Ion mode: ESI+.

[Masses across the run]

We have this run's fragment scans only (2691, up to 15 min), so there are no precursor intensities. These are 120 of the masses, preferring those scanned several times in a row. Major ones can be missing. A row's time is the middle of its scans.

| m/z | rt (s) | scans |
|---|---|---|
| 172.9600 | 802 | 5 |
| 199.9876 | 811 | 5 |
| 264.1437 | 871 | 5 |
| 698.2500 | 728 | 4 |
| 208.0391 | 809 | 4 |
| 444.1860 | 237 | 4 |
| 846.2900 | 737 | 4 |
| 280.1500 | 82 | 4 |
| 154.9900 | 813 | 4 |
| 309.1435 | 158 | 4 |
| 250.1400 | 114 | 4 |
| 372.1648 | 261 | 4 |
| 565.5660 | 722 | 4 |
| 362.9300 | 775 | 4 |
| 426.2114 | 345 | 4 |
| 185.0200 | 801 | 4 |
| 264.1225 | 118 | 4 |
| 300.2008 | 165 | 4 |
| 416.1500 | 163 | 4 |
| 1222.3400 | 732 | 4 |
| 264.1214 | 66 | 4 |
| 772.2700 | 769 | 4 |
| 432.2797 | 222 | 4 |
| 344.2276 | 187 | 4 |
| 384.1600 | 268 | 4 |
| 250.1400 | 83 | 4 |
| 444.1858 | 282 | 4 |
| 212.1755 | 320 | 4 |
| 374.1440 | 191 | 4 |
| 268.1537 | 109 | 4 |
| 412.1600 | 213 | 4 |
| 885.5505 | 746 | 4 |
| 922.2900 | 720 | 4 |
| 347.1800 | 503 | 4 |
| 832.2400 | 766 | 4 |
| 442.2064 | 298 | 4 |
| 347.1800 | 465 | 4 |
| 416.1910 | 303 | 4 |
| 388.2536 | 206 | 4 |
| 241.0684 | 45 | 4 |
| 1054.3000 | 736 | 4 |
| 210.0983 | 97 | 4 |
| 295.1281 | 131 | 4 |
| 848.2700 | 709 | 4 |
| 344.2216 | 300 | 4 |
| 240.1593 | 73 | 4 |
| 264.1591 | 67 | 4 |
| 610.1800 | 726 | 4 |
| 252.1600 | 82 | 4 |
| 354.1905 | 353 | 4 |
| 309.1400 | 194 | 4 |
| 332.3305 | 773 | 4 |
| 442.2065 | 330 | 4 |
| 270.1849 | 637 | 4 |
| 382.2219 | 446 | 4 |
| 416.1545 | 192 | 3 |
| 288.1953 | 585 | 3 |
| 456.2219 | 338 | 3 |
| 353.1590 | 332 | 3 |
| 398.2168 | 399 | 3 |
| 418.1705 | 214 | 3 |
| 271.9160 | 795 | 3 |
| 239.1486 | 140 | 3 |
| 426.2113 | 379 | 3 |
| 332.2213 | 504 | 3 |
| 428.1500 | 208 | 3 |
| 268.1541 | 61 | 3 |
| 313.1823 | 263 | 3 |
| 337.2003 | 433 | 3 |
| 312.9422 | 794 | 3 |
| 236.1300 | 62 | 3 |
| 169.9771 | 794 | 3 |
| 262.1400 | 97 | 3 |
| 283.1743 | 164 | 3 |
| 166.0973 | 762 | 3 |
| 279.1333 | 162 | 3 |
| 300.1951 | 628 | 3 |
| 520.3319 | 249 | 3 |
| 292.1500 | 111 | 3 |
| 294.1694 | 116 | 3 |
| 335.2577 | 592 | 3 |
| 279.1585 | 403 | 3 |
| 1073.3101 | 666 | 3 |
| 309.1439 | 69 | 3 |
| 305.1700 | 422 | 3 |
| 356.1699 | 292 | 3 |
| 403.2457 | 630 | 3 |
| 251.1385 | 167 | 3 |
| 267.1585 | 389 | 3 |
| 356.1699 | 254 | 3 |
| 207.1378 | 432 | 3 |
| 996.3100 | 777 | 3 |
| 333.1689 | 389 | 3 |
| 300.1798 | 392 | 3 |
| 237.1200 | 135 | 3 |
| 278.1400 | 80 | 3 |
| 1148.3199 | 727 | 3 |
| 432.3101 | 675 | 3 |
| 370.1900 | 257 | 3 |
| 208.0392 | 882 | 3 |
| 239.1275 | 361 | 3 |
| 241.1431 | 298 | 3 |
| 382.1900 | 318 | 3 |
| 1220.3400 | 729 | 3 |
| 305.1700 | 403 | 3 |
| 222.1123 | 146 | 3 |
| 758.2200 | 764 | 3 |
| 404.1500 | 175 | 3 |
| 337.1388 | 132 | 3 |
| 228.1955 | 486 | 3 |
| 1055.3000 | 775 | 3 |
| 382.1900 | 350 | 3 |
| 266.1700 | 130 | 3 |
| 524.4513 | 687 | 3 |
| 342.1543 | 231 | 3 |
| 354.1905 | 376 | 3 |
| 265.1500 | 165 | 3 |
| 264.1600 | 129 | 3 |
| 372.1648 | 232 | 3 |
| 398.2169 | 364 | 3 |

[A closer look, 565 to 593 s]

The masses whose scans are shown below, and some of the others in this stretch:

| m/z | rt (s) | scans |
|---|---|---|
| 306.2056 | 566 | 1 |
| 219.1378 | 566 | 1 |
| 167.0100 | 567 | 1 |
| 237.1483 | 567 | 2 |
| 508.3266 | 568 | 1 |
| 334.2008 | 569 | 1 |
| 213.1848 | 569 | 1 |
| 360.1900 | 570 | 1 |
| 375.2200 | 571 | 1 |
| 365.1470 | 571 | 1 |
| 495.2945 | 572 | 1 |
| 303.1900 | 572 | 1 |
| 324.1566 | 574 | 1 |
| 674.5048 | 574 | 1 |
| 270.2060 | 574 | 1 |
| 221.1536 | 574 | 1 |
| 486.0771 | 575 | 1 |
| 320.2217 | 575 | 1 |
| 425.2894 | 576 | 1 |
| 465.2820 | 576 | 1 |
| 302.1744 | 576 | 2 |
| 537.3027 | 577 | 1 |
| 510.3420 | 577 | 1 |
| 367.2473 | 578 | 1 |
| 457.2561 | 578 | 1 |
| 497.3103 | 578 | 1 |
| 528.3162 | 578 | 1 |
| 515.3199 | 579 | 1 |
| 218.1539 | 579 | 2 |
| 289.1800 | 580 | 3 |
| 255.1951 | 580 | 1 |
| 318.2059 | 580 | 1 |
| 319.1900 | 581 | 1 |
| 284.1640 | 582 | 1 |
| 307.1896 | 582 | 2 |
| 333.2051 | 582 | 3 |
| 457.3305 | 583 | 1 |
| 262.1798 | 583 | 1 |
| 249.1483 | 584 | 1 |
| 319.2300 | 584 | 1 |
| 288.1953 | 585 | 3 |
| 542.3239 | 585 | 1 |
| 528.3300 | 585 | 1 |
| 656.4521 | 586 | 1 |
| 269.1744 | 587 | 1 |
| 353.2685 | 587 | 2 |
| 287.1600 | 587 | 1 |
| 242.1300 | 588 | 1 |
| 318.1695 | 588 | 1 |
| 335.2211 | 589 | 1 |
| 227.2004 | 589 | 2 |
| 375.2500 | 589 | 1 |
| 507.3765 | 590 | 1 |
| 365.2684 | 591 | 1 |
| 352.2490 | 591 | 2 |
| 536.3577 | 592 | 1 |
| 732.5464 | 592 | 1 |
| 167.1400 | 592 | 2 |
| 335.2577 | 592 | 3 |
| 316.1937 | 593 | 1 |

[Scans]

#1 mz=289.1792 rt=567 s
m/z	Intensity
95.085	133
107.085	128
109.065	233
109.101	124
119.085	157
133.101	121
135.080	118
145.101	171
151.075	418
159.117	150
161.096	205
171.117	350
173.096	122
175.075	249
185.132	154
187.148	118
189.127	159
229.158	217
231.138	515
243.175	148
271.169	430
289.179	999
Composition C18H25O3+; not identified further. (p = 1.00). Likely class: Prenol lipids.
Possible structures for C18H24O3 [M+H]+ (probability):
  CC(=O)C=CC=C(C)C=CC1=C(C)C(=O)C(O)CC1(C)C, p=0.11
  not listed, p=0.89
Fragment ions:
  95.085 = C7H11+
  107.085 = C8H11+
  109.065 = C7H9O+
  109.101 = C8H13+
  119.085 = C9H11+
  135.080 = C9H11O+
  151.075 = C9H11O2+
  159.117 = C12H15+
  161.096 = C11H13O+
  171.117 = C13H15+
  173.096 = C12H13O+
  175.075 = C11H11O2+
  185.132 = C14H17+
  187.148 = C14H19+
  189.127 = C13H17O+
  229.158 = C16H21O+
  231.138 = C15H19O2+
  243.175 = C17H23O+
  271.169 = C18H23O2+
  289.179 = C18H25O3+ (precursor)

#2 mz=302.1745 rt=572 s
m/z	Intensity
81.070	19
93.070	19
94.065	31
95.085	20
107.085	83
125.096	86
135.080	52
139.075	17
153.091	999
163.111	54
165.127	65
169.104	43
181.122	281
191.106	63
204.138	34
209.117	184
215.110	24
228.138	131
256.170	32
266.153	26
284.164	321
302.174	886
Composition C18H24NO3+; not identified further. (p = 0.99).
Fragment ions:
  107.085 = C8H11+
  125.096 = C8H13O+
  135.080 = C9H11O+
  153.091 = C9H13O2+
  163.111 = C11H15O+
  165.127 = C11H17O+
  181.122 = C11H17O2+
  191.106 = C12H15O2+
  209.117 = C12H17O3+
  228.138 = C15H18NO+
  284.164 = C18H22NO2+
  302.174 = C18H24NO3+ (precursor)

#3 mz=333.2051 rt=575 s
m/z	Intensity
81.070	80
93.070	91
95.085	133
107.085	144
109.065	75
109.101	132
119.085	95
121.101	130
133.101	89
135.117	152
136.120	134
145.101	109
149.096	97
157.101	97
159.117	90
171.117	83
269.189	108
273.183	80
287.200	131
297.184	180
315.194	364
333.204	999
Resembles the [M+H-H2O]+ spectrum of 12,15-dihydroxy-7-methyl-8-oxabicyclo[11.3.0]hexadeca-2,10-dien-9-one (CC1CCCC=CC2CC(O)CC2C(O)C=CC(=O)O1, m/z 263.1642); the precursor differs by +C4H6O. (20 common, 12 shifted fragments) Ion formula C20H29O4+. The scaffold is a hypothesis.
Fragment ions:
  81.070 = C6H9+
  93.070 = C7H9+
  95.085 = C7H11+
  107.085 = C8H11+
  109.101 = C8H13+
  119.085 = C9H11+
  135.117 = C10H15+
  149.096 = C10H13O+
  157.101 = C12H13+
  159.117 = C12H15+
  171.117 = C13H15+
  269.189 = C19H25O+
  273.183 = C18H25O2+
  287.200 = C19H27O2+
  297.184 = C20H25O2+
  315.194 = C20H27O3+
  333.204 = C20H29O4+ (precursor)

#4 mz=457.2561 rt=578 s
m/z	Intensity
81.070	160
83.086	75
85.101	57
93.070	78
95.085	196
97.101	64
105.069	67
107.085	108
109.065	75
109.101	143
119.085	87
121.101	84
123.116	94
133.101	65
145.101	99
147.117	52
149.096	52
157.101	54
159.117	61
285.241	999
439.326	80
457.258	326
Tentatively the lipid LPG 14:0 (C20H41O9P, [M+H]+). (p = 0.54).
Fragment ions:
  81.070 = C6H9+
  83.086 = C6H11+
  85.101 = C6H13+
  93.070 = C7H9+
  95.085 = C7H11+
  97.101 = C7H13+
  105.069 = C8H9+
  107.085 = C8H11+
  109.065 = C7H9O+
  109.101 = C8H13+
  119.085 = C9H11+
  123.116 = C9H15+
  147.117 = C11H15+
  149.096 = C10H13O+
  157.101 = C12H13+
  159.117 = C12H15+
  285.241 = C17H33O3+
  457.258 = C20H42O9P+ (precursor)

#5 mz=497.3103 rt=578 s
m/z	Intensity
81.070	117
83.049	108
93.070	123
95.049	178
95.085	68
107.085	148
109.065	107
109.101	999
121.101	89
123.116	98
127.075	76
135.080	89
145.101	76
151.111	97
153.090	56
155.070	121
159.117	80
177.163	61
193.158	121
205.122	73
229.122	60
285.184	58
Ion C27H45O8+, likely [M+H]+ of C27H44O8; structure open. (p = 0.85).
Fragment ions:
  81.070 = C6H9+
  83.049 = C5H7O+
  93.070 = C7H9+
  95.049 = C6H7O+
  95.085 = C7H11+
  107.085 = C8H11+
  109.065 = C7H9O+
  109.101 = C8H13+
  123.116 = C9H15+
  127.075 = C7H11O2+
  135.080 = C9H11O+
  151.111 = C10H15O+
  153.090 = C9H13O2+
  155.070 = C8H11O3+
  159.117 = C12H15+
  177.163 = C13H21+
  193.158 = C13H21O+
  205.122 = C13H17O2+
  229.122 = C15H17O2+

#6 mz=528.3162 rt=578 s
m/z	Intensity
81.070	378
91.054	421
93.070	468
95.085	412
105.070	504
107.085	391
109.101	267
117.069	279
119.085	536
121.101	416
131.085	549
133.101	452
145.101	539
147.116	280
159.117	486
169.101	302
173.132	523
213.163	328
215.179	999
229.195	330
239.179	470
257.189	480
Ion formula probably C27H46NO9+. (p = 0.60).
Fragment ions:
  81.070 = C6H9+
  91.054 = C7H7+
  93.070 = C7H9+
  95.085 = C7H11+
  105.070 = C8H9+
  107.085 = C8H11+
  109.101 = C8H13+
  117.069 = C9H9+
  119.085 = C9H11+
  131.085 = C10H11+
  147.116 = C11H15+
  159.117 = C12H15+
  169.101 = C13H13+
  173.132 = C13H17+
  213.163 = C16H21+
  215.179 = C16H23+
  229.195 = C17H25+
  239.179 = C18H23+
  257.189 = C18H25O+

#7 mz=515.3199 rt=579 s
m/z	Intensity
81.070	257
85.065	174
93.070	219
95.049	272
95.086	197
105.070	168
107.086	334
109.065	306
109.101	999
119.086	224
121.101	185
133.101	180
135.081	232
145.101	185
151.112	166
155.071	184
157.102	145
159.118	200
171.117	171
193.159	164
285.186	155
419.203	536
Ion formula probably C27H47O9+. Another ion of the same compound would help confirm this. (p = 0.65).
Fragment ions:
  81.070 = C6H9+
  85.065 = C5H9O+
  93.070 = C7H9+
  95.049 = C6H7O+
  95.086 = C7H11+
  105.070 = C8H9+
  107.086 = C8H11+
  109.065 = C7H9O+
  109.101 = C8H13+
  119.086 = C9H11+
  135.081 = C9H11O+
  151.112 = C10H15O+
  155.071 = C8H11O3+
  157.102 = C12H13+
  171.117 = C13H15+
  193.159 = C13H21O+

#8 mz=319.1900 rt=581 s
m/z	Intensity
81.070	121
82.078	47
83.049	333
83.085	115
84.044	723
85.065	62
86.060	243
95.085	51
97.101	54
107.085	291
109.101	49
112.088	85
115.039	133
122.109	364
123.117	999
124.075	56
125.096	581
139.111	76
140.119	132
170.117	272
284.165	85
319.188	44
Composition C19H27O4+; not identified further. This scan alone may not settle the call. (p = 0.97).
Fragment ions:
  81.070 = C6H9+
  83.049 = C5H7O+
  83.085 = C6H11+
  85.065 = C5H9O+
  95.085 = C7H11+
  97.101 = C7H13+
  107.085 = C8H11+
  109.101 = C8H13+
  115.039 = C5H7O3+
  123.117 = C9H15+
  125.096 = C8H13O+
  139.111 = C9H15O+
  319.188 = C19H27O4+ (precursor)

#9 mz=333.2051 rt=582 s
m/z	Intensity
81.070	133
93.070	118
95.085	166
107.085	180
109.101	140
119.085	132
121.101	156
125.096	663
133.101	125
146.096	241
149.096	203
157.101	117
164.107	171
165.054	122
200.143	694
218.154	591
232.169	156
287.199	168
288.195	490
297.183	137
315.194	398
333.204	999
Composition C20H29O4+; not identified further. This scan alone may not settle the call. (p = 0.97).
Fragment ions:
  81.070 = C6H9+
  93.070 = C7H9+
  95.085 = C7H11+
  107.085 = C8H11+
  109.101 = C8H13+
  119.085 = C9H11+
  125.096 = C8H13O+
  149.096 = C10H13O+
  157.101 = C12H13+
  165.054 = C9H9O3+
  287.199 = C19H27O2+
  297.183 = C20H25O2+
  315.194 = C20H27O3+
  333.204 = C20H29O4+ (precursor)

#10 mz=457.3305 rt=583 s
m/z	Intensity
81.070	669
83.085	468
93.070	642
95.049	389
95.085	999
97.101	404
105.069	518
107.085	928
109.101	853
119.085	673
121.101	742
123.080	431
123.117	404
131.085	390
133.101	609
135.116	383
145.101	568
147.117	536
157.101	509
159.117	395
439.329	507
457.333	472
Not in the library, but it fragments like a known compound (CC(C(O)C=CC(C)(C)O)C1CCC2(C)C3C(=O)C=C4C(CCC(O)C4(C)C)C3(C)CCC12C) offset by -16.0313 = -CH4. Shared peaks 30, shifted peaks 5. Formula C29H44O4, [M+H]+. The link is tentative.
Fragment ions:
  81.070 = C6H9+
  83.085 = C6H11+
  93.070 = C7H9+
  95.049 = C6H7O+
  95.085 = C7H11+
  105.069 = C8H9+
  107.085 = C8H11+
  109.101 = C8H13+
  119.085 = C9H11+
  123.117 = C9H15+
  131.085 = C10H11+
  135.116 = C10H15+
  147.117 = C11H15+
  157.101 = C12H13+
  159.117 = C12H15+
  457.333 = C29H45O4+ (precursor)

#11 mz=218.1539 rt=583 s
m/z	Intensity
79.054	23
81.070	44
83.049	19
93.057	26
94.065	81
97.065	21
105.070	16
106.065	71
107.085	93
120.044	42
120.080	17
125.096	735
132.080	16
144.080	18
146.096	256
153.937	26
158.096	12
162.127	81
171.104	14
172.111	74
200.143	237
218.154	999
Composition C14H20NO+; not identified further. (p = 0.98).
Fragment ions:
  81.070 = C6H9+
  94.065 = C6H8N+
  106.065 = C7H8N+
  107.085 = C8H11+
  120.044 = C7H6NO+
  125.096 = C8H13O+
  146.096 = C10H12N+
  162.127 = C11H16N+
  172.111 = C12H14N+
  200.143 = C14H18N+
  218.154 = C14H20NO+ (precursor)

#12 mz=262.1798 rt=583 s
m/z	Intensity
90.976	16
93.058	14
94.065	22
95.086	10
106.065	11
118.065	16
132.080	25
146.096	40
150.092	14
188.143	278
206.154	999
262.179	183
Composition C16H24NO2+; not identified further. (p = 0.99).
Fragment ions:
  188.143 = C13H18N+
  206.154 = C13H20NO+
  262.179 = C16H24NO2+ (precursor)

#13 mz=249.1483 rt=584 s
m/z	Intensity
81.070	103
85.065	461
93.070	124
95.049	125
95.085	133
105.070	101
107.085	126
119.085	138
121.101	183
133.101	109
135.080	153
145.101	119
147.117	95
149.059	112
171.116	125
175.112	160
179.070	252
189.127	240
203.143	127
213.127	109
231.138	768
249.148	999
Composition C15H21O3+; not identified further. (p = 1.00).
Fragment ions:
  81.070 = C6H9+
  85.065 = C5H9O+
  93.070 = C7H9+
  95.049 = C6H7O+
  95.085 = C7H11+
  105.070 = C8H9+
  107.085 = C8H11+
  119.085 = C9H11+
  135.080 = C9H11O+
  147.117 = C11H15+
  149.059 = C9H9O2+
  171.116 = C13H15+
  175.112 = C12H15O+
  179.070 = C10H11O3+
  189.127 = C13H17O+
  203.143 = C14H19O+
  213.127 = C15H17O+
  231.138 = C15H19O2+
  249.148 = C15H21O3+ (precursor)

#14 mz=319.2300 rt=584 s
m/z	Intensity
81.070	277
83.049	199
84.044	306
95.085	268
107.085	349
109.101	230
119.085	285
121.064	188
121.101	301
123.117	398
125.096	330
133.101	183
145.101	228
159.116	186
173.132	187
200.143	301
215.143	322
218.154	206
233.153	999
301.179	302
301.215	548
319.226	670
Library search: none. Formula: undetermined. Fragments with one fitting formula: 119.085 C9H11+, 109.101 C8H13+, 107.085 C8H11+, 95.085 C7H11+, 84.044 C4H6NO+, 83.049 C5H7O+, 81.070 C6H9+.

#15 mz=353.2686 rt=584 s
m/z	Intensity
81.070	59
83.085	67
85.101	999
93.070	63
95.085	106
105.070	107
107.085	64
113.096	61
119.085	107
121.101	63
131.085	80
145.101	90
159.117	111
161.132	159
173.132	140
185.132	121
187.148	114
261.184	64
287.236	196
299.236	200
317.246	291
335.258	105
Ion C21H37O4+, likely [M+H]+ of C21H36O4; structure open. (p = 0.88).
Fragment ions:
  81.070 = C6H9+
  83.085 = C6H11+
  85.101 = C6H13+
  93.070 = C7H9+
  95.085 = C7H11+
  105.070 = C8H9+
  107.085 = C8H11+
  113.096 = C7H13O+
  119.085 = C9H11+
  131.085 = C10H11+
  159.117 = C12H15+
  161.132 = C12H17+
  173.132 = C13H17+
  185.132 = C14H17+
  187.148 = C14H19+
  287.236 = C20H31O+
  299.236 = C21H31O+
  317.246 = C21H33O2+
  335.258 = C21H35O3+

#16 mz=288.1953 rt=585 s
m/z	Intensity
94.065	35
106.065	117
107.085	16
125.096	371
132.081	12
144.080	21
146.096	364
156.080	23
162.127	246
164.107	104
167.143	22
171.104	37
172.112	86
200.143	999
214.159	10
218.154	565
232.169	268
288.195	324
Composition C18H26NO2+; not identified further. (p = 0.99).
Fragment ions:
  106.065 = C7H8N+
  125.096 = C8H13O+
  146.096 = C10H12N+
  162.127 = C11H16N+
  164.107 = C10H14NO+
  172.112 = C12H14N+
  200.143 = C14H18N+
  218.154 = C14H20NO+
  232.169 = C15H22NO+
  288.195 = C18H26NO2+ (precursor)

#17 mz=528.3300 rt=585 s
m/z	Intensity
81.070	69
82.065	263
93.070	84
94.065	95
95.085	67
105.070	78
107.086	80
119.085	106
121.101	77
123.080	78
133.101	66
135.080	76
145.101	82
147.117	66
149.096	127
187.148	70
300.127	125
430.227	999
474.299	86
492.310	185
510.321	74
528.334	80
Composition C31H46NO6+; not identified further. Much of the strong signal is not assigned to this ion.

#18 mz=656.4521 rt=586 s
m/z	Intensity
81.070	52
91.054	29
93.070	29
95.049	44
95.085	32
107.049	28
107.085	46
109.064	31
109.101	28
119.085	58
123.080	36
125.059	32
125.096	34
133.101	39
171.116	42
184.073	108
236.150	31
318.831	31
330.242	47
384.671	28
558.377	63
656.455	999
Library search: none. Ranked ion formulas (unconfirmed): C39H62NO7+, score 0.75. If C39H62NO7+: fragments: 558.377 C33H52NO6+, 330.242 C21H32NO2+, 171.116 C13H15+, 125.096 C8H13O+, 125.059 C7H9O2+, 123.080 C8H11O+, 119.085 C9H11+, 109.101 C8H13+, 109.064 C7H9O+, 107.085 C8H11+, 107.049 C7H7O+, 95.085 C7H11+, 95.049 C6H7O+, 93.070 C7H9+, 91.054 C7H7+, 81.070 C6H9+.

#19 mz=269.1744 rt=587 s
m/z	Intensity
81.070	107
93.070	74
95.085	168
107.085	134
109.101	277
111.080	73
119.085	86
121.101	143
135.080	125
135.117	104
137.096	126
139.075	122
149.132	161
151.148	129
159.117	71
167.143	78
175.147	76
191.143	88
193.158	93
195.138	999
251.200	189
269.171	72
Ion C15H25O4+, likely [M+H]+ of C15H24O4; structure open. (p = 0.89).
Fragment ions:
  81.070 = C6H9+
  93.070 = C7H9+
  95.085 = C7H11+
  107.085 = C8H11+
  109.101 = C8H13+
  111.080 = C7H11O+
  119.085 = C9H11+
  135.080 = C9H11O+
  135.117 = C10H15+
  137.096 = C9H13O+
  139.075 = C8H11O2+
  149.132 = C11H17+
  151.148 = C11H19+
  159.117 = C12H15+
  167.143 = C11H19O+
  175.147 = C13H19+
  191.143 = C13H19O+
  193.158 = C13H21O+
  195.138 = C12H19O2+

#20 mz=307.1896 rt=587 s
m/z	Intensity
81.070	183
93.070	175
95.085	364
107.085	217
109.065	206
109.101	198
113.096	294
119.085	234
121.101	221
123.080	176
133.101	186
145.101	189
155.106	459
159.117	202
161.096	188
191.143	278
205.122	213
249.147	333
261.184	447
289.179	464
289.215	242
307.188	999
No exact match. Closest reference: Dihydroartemisinin, CC1CCC2C(C)C(O)OC3OC4(C)CCC1C32OO4 ([M+H-2H2O]+ 249.1485), shifted by +58.0419 (+C3H6O). 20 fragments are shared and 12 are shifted. Ion formula C18H27O4+. The link is tentative.
Fragment ions:
  81.070 = C6H9+
  93.070 = C7H9+
  95.085 = C7H11+
  107.085 = C8H11+
  109.065 = C7H9O+
  113.096 = C7H13O+
  119.085 = C9H11+
  123.080 = C8H11O+
  155.106 = C9H15O2+
  161.096 = C11H13O+
  191.143 = C13H19O+
  205.122 = C13H17O2+
  249.147 = C15H21O3+
  261.184 = C17H25O2+
  289.179 = C18H25O3+
  307.188 = C18H27O4+ (precursor)

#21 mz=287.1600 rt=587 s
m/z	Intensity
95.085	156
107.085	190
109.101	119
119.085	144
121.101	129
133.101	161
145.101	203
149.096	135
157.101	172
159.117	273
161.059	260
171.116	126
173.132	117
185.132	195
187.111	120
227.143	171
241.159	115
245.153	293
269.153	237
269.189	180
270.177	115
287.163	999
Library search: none. Formula: undetermined. Fragments with one fitting formula: 173.132 C13H17+, 159.117 C12H15+, 149.096 C10H13O+, 119.085 C9H11+, 109.101 C8H13+, 107.085 C8H11+, 95.085 C7H11+.

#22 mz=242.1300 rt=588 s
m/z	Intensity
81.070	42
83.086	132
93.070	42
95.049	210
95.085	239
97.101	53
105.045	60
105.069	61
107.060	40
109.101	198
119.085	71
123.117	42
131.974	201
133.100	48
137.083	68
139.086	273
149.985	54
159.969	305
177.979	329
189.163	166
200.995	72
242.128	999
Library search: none. Formula: undetermined. Fragments with one fitting formula: 139.086 C7H11N2O+, 123.117 C9H15+, 119.085 C9H11+, 109.101 C8H13+, 107.060 C6H7N2+, 105.069 C8H9+, 105.045 C6H5N2+, 97.101 C7H13+, 95.085 C7H11+, 95.049 C6H7O+, 93.070 C7H9+, 83.086 C6H11+, 81.070 C6H9+.

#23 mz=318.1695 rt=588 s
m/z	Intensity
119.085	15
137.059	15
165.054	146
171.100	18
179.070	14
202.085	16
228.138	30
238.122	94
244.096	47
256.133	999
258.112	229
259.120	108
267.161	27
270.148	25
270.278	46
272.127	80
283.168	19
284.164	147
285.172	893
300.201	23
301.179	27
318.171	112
Composition C18H24NO4+; not identified further. (p = 0.91).
Fragment ions:
  165.054 = C9H9O3+
  238.122 = C16H16NO+
  244.096 = C14H14NO3+
  256.133 = C16H18NO2+
  258.112 = C15H16NO3+
  259.120 = C15H17NO3+•
  272.127 = C16H18NO3+
  318.171 = C18H24NO4+ (precursor)

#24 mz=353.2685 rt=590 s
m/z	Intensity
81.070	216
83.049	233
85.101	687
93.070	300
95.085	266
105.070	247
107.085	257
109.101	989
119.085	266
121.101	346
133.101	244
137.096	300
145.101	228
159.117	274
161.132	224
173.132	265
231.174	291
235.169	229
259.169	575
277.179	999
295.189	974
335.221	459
Ion C21H37O4+, likely [M+H]+ of C21H36O4; structure open. This scan alone may not settle the call. (p = 0.91).
Fragment ions:
  81.070 = C6H9+
  83.049 = C5H7O+
  85.101 = C6H13+
  93.070 = C7H9+
  95.085 = C7H11+
  105.070 = C8H9+
  107.085 = C8H11+
  109.101 = C8H13+
  119.085 = C9H11+
  137.096 = C9H13O+
  159.117 = C12H15+
  161.132 = C12H17+
  173.132 = C13H17+
  235.169 = C15H23O2+
  295.189 = C17H27O4+

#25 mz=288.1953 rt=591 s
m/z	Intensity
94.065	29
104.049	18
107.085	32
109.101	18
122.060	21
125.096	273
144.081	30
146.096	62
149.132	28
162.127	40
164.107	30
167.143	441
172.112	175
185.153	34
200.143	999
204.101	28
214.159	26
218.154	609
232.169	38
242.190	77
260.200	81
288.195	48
Composition C18H26NO2+; not identified further. (p = 0.99).
Fragment ions:
  125.096 = C8H13O+
  146.096 = C10H12N+
  167.143 = C11H19O+
  172.112 = C12H14N+
  200.143 = C14H18N+
  218.154 = C14H20NO+
  242.190 = C17H24N+
  260.200 = C17H26NO+
  288.195 = C18H26NO2+ (precursor)

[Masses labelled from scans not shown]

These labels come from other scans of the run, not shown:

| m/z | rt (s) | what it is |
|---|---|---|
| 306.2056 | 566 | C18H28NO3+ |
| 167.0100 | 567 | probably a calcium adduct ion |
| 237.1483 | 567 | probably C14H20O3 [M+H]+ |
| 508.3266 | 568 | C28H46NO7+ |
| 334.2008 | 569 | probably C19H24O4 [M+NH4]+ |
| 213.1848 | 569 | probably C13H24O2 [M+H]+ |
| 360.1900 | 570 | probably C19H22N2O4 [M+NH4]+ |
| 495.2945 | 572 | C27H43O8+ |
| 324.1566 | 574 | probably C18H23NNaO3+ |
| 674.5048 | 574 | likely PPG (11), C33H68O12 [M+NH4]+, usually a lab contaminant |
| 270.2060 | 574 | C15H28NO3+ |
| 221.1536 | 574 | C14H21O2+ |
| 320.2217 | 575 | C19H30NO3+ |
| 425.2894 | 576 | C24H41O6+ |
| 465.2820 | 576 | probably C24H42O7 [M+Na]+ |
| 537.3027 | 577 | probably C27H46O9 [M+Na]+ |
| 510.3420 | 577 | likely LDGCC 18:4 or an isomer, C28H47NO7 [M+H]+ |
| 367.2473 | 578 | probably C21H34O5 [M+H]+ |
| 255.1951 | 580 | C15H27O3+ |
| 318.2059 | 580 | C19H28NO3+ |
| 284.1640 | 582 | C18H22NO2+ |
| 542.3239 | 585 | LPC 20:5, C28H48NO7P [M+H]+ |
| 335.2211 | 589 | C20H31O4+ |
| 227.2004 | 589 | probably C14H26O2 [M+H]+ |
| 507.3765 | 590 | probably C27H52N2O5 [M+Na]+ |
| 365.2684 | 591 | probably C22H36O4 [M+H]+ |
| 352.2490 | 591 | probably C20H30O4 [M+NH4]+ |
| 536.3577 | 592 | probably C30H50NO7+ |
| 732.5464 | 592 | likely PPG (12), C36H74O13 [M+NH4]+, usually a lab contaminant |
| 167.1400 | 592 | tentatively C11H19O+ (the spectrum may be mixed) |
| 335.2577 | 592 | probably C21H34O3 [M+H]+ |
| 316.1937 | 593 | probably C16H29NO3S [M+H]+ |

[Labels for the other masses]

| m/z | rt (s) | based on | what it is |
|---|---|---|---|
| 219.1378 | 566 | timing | probably [M+H-H2O]+ of the molecule that gives 237.1483 (C14H20O3) |
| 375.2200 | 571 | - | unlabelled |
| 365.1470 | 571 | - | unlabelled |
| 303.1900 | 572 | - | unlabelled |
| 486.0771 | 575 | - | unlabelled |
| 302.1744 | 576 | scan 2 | C18H24NO3+ |
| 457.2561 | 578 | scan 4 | tentatively LPG 14:0, C20H41O9P [M+H]+ |
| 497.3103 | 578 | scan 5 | probably C27H44O8 [M+H]+ |
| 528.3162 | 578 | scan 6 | tentatively C27H46NO9+ |
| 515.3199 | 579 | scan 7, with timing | probably [M+H]+ of the molecule that gives 537.3027 (C27H46O9) |
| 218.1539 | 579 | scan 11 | C14H20NO+ |
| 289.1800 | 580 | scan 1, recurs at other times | C18H25O3+ (perhaps background, or a peak's tail) |
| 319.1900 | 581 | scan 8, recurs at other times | probably C19H27O4+ (perhaps background, or a peak's tail) |
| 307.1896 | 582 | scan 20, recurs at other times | C18H27O4+ (perhaps background, or a peak's tail) |
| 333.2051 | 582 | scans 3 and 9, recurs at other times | C20H29O4+ (perhaps background, or a peak's tail) |
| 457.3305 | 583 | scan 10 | probably C29H44O4 [M+H]+ |
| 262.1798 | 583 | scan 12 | C16H24NO2+ |
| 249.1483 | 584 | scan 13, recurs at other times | C15H21O3+ (perhaps background, or a peak's tail) |
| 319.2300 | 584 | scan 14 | unlabelled |
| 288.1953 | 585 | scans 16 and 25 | C18H26NO2+ |
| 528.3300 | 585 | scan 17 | probably C31H46NO6+ (the spectrum may be mixed) |
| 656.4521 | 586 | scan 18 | unlabelled |
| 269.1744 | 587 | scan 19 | probably C15H24O4 [M+H]+ |
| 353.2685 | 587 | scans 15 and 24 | probably C21H36O4 [M+H]+ |
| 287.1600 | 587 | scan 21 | unlabelled |
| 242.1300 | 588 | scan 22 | unlabelled |
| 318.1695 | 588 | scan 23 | C18H24NO4+ |
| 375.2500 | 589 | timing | probably [M+Na]+ of the molecule that gives 353.2685 (C21H36O4) |

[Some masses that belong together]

- At 567 s, 2 masses probably come from one molecule, C14H20O3: 237.1483 [M+H]+ and 219.1378 [M+H-H2O]+.
- At 577 s, 2 masses probably come from one molecule, C27H46O9: 537.3027 [M+Na]+ and 515.3199 [M+H]+.
- At 587 s, 2 masses probably come from one molecule, C21H36O4: 353.2685 [M+H]+ and 375.2500 [M+Na]+.